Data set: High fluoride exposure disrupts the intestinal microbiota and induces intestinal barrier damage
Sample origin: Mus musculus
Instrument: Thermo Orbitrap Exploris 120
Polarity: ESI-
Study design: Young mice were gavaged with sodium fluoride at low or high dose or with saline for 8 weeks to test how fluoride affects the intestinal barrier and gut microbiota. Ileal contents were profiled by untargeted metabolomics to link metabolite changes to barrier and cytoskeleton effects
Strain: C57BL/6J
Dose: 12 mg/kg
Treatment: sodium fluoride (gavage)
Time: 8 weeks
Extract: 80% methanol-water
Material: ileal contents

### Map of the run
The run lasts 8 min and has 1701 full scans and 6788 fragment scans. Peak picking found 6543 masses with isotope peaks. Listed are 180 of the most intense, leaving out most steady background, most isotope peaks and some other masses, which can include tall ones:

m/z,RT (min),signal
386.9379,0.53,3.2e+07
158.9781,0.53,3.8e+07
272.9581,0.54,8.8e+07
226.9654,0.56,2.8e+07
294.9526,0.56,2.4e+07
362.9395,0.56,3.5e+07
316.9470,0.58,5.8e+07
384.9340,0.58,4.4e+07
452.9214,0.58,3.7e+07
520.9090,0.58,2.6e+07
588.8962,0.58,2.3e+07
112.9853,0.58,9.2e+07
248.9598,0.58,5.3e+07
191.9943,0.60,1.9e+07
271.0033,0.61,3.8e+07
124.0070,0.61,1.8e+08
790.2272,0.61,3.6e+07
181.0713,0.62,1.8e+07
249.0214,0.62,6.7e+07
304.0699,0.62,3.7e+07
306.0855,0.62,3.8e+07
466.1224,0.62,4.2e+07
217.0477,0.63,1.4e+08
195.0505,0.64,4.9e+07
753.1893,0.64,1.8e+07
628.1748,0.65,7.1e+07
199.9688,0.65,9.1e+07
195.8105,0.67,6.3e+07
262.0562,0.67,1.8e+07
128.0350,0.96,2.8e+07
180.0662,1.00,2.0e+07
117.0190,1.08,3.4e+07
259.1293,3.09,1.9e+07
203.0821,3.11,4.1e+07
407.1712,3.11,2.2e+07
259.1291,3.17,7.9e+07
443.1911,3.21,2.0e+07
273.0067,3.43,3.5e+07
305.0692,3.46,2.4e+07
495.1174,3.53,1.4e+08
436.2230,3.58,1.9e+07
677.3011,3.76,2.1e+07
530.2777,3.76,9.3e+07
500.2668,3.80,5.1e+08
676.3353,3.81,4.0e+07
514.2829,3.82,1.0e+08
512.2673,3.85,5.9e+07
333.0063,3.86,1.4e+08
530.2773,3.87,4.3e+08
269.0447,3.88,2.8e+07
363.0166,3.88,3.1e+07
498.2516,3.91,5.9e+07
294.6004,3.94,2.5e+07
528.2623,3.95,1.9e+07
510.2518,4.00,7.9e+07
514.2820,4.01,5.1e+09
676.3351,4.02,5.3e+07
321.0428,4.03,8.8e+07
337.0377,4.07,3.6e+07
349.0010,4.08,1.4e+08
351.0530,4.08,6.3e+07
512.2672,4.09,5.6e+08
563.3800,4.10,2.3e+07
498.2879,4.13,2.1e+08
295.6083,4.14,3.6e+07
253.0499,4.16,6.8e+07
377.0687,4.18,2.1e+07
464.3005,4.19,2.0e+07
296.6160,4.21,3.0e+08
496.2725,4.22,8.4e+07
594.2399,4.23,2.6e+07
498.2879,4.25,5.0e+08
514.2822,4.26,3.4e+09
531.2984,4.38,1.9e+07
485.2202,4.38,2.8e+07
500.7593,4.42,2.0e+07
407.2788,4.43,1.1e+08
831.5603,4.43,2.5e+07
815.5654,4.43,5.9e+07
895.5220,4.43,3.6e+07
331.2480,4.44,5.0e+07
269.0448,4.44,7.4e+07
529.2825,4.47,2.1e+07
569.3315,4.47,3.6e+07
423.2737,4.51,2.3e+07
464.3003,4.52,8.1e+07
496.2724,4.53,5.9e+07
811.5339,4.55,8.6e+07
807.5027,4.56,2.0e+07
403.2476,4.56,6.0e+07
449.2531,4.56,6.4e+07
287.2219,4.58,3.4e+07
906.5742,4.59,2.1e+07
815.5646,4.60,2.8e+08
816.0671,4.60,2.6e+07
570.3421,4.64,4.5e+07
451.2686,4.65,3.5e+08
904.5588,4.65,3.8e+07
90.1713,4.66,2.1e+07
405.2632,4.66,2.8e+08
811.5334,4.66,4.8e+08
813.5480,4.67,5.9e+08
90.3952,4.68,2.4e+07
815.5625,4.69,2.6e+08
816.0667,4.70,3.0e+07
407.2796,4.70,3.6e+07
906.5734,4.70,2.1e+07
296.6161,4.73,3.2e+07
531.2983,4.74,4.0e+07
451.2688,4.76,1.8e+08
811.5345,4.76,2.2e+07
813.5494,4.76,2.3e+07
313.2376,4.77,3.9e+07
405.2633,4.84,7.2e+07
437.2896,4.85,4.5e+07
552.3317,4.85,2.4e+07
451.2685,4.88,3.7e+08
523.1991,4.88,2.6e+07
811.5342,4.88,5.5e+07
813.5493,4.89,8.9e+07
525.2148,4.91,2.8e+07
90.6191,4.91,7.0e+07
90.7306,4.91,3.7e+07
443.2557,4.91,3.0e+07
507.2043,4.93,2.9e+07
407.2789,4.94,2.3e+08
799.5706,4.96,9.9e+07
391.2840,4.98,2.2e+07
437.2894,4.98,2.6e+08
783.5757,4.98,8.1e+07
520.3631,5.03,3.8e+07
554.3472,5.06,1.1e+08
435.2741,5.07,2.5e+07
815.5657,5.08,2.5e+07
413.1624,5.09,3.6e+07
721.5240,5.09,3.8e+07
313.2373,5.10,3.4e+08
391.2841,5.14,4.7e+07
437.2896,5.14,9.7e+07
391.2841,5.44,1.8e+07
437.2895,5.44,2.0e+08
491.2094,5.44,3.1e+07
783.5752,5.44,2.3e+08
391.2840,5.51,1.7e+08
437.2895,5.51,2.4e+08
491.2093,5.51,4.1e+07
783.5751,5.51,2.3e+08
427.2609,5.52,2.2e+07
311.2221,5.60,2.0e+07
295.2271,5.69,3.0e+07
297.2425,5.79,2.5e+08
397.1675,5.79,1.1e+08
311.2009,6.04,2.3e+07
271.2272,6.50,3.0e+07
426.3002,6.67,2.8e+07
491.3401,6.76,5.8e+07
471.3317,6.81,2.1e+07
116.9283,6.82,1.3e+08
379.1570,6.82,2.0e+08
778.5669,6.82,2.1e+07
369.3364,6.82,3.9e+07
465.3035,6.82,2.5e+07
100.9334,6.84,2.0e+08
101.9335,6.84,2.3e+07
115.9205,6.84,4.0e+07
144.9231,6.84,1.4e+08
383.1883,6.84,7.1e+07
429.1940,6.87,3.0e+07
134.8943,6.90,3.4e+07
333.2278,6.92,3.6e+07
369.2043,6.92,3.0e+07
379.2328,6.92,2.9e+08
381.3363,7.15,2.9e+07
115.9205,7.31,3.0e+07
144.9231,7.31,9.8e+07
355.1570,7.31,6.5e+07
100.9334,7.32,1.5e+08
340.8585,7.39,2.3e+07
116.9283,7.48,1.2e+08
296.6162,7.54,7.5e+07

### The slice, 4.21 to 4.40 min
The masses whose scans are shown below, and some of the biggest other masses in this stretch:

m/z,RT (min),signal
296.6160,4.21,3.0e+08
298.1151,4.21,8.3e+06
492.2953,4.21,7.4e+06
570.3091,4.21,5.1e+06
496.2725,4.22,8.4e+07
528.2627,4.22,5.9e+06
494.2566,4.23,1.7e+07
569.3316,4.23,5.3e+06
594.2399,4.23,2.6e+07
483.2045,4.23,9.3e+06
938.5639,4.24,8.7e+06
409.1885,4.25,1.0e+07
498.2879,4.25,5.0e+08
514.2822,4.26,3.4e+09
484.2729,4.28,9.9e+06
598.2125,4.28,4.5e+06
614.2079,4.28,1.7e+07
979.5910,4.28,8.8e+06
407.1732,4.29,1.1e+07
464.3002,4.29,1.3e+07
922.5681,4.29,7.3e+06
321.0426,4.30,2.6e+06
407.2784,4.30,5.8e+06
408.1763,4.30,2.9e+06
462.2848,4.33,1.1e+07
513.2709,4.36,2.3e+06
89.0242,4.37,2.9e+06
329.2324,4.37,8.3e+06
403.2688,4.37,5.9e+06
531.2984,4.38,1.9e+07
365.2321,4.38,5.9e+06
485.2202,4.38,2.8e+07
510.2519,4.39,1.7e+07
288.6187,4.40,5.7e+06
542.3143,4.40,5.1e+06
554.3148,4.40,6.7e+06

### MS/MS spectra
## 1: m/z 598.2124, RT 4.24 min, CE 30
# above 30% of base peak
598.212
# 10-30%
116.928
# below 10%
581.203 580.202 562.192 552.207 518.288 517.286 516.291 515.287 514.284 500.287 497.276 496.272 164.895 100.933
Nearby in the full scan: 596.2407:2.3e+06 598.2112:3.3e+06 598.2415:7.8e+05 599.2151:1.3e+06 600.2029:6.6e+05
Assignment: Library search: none. Formula: undetermined. Precursor loses H2O to 580.202, 2 H2O to 562.192.

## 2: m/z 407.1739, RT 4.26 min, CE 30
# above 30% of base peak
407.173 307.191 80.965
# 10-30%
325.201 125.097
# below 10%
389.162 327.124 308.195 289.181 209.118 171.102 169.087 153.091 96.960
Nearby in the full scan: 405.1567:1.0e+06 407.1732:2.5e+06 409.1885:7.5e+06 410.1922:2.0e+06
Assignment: The ion is C18H31O8S-. Confidence 0.92.
Peak assignments: m/z 407.173 precursor; m/z 325.201 C18H29O5- (loss of H2O3S); m/z 307.191 C18H27O4-; m/z 125.097 C8H13O-; m/z 80.965 HO3S-

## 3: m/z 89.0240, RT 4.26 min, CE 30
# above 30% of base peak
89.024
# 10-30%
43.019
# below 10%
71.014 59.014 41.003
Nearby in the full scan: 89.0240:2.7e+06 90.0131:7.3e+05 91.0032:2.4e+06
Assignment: The ion is C3H5O3-. Confidence 1.00.
Peak assignments: m/z 89.024 precursor; m/z 71.014 C3H3O2- (loss of H2O); m/z 59.014 C2H3O2- (loss of CH2O); m/z 43.019 C2H3O- (loss of CH2O2); m/z 41.003 C2HO- (loss of CH4O2)

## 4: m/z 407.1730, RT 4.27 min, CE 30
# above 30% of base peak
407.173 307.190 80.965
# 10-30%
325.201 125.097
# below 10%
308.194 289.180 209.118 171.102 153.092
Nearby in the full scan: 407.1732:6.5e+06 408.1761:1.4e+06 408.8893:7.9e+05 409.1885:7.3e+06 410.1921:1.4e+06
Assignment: The ion is C18H31O8S-. Confidence 0.92.
Peak assignments: m/z 407.173 precursor; m/z 325.201 C18H29O5- (loss of H2O3S); m/z 307.190 C18H27O4-; m/z 125.097 C8H13O-; m/z 80.965 HO3S-

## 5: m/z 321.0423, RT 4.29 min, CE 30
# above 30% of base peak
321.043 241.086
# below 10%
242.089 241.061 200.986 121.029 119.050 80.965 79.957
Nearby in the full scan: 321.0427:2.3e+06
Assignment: Likely formula C15H14O6S ([M-H]-, ion C15H13O6S-). Confidence 0.99.
Peak assignments: m/z 321.043 precursor; m/z 241.086 C15H13O3- (loss of SO3); m/z 121.029 C7H5O2-; m/z 80.965 HO3S-
Possible structures for C15H14O6S [M-H]- (probability): O=S(=O)(O)Oc1ccc(C2COc3cc(O)ccc3C2)cc1 (44%); O=S(=O)(O)Oc1ccc2c(c1)OCC(c1ccc(O)cc1)C2 (in silico) (3%); none of these (53%)

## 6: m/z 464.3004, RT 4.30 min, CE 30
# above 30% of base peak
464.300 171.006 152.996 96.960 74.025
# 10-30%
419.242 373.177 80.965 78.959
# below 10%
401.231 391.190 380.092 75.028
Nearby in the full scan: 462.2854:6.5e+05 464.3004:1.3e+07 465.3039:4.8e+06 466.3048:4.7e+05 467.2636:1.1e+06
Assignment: Ion formula probably C26H42NO6-. A better scan would help confirm this.

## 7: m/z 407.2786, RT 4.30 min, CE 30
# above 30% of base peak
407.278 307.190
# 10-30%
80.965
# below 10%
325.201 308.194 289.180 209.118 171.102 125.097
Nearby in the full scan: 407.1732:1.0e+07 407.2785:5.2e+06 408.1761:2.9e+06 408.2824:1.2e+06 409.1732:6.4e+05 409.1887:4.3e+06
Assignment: Ion formula probably C24H39O5-. Possibly formed in the source. Confidence 0.66. The spectrum may be mixed.
Peak assignments: m/z 407.278 precursor; m/z 325.201 C18H29O5- (loss of C6H10); m/z 307.190 C18H27O4- (loss of C6H12O); m/z 209.118 C12H17O3- (loss of C12H22O2); m/z 125.097 C8H13O-

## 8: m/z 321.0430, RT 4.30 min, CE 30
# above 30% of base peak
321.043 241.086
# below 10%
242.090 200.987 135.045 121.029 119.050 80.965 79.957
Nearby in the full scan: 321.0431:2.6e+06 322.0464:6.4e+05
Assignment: Likely formula C15H14O6S ([M-H]-, ion C15H13O6S-). Confidence 0.99.
Peak assignments: m/z 321.043 precursor; m/z 241.086 C15H13O3- (loss of SO3); m/z 121.029 C7H5O2-; m/z 80.965 HO3S-
Possible structures for C15H14O6S [M-H]- (probability): O=S(=O)(O)Oc1ccc(C2COc3cc(O)ccc3C2)cc1 (44%); O=S(=O)(O)Oc1ccc2c(c1)OCC(c1ccc(O)cc1)C2 (in silico) (3%); none of these (53%)

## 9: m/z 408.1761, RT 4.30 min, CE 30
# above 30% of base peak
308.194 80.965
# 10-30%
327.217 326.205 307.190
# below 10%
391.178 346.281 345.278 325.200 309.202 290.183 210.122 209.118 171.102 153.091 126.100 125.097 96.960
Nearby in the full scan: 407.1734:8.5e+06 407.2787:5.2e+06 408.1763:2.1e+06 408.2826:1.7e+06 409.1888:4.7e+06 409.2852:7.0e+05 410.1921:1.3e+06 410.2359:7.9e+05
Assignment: Ion formula probably C18H31O8S-. What was isolated is the M+1 isotope of that ion.

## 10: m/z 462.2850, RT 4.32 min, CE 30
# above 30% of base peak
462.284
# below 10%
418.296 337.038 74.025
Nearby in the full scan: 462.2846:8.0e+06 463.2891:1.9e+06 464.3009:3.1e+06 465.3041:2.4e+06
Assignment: Ion formula probably C26H40NO6-. Confidence 0.54.
Peak assignments: m/z 462.284 precursor; m/z 418.296 C25H40NO4- (loss of CO2); m/z 74.025 C2H4NO2-
Possible structures for C26H41NO6 [M-H]- (probability): 7-oxo-glycodeoxycholate, CC(CCC(=O)NCC(=O)O)C1CCC2C3C(=O)CC4CC(O)CCC4(C)C3CC(O)C12C (33%); none of these (67%)

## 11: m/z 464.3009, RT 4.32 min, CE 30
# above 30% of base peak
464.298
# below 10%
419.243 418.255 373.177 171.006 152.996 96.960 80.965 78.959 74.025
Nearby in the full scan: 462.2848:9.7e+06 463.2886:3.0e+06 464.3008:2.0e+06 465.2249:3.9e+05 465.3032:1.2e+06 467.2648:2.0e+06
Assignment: Ion formula probably C26H42NO6-. A better scan would help confirm this.

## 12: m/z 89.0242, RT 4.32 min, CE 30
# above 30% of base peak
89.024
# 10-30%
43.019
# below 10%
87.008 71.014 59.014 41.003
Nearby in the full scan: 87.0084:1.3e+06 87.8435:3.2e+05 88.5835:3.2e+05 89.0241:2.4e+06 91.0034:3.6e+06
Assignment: The ion is C3H5O3-. Possibly formed in the source. Confidence 1.00.
Peak assignments: m/z 89.024 precursor; m/z 71.014 C3H3O2- (loss of H2O); m/z 59.014 C2H3O2- (loss of CH2O); m/z 43.019 C2H3O- (loss of CH2O2); m/z 41.003 C2HO- (loss of CH4O2)

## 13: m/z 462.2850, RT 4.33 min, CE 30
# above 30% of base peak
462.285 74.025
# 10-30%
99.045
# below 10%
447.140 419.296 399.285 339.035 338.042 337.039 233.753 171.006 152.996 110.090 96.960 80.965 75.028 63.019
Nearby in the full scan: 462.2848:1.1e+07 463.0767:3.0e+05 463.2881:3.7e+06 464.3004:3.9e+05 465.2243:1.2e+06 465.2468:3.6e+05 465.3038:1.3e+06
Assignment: Likely formula C26H41NO6 ([M-H]-, ion C26H40NO6-). Confidence 0.83. Likely class: Steroids and steroid derivatives. A better scan would help confirm this.
Peak assignments: m/z 462.285 precursor; m/z 99.045 C5H7O2-; m/z 74.025 C2H4NO2-

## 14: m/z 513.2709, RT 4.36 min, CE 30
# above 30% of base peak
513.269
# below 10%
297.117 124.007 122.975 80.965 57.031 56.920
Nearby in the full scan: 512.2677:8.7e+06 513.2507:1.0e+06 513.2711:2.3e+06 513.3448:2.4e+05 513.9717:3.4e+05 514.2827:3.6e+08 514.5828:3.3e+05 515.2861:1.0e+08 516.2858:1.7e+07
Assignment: Ion formula probably C26H41O10-. This ion alone may not settle the call.

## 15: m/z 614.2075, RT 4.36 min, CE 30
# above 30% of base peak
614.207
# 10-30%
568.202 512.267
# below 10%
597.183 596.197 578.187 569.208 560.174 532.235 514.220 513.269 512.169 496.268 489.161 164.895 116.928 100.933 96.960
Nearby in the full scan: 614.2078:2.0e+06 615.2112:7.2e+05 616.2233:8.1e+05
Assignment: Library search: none. Formula: undetermined. Precursor loses H2O to 596.197, 2 H2O to 578.187, CH2O2 to 568.202.

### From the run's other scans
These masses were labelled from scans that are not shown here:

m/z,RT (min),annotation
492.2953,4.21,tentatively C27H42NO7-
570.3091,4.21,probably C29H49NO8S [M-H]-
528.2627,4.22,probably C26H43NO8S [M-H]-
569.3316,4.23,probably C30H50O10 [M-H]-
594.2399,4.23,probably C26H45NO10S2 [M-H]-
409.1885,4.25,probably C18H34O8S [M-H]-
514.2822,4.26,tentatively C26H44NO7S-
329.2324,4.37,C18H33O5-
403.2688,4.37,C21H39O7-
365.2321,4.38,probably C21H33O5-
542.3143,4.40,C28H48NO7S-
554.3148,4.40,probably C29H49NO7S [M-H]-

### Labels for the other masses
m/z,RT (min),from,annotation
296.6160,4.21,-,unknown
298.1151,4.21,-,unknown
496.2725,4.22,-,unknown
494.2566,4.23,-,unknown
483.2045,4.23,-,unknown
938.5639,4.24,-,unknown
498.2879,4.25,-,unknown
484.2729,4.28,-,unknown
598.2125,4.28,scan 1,unknown
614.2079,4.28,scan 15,unknown
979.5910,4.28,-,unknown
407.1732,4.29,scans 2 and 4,C18H31O8S-
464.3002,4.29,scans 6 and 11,tentatively C26H42NO6-
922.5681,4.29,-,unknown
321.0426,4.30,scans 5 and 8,probably C15H14O6S [M-H]-
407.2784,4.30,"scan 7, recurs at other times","tentatively C24H39O5- (the spectrum may be mixed) (perhaps background, or a peak's tail)"
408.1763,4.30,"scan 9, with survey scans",probably an isotope peak of 407.1732
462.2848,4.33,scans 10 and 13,probably C26H41NO6 [M-H]-
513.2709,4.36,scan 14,tentatively C26H41O10-
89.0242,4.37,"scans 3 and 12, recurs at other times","C3H5O3- (perhaps background, or a peak's tail)"
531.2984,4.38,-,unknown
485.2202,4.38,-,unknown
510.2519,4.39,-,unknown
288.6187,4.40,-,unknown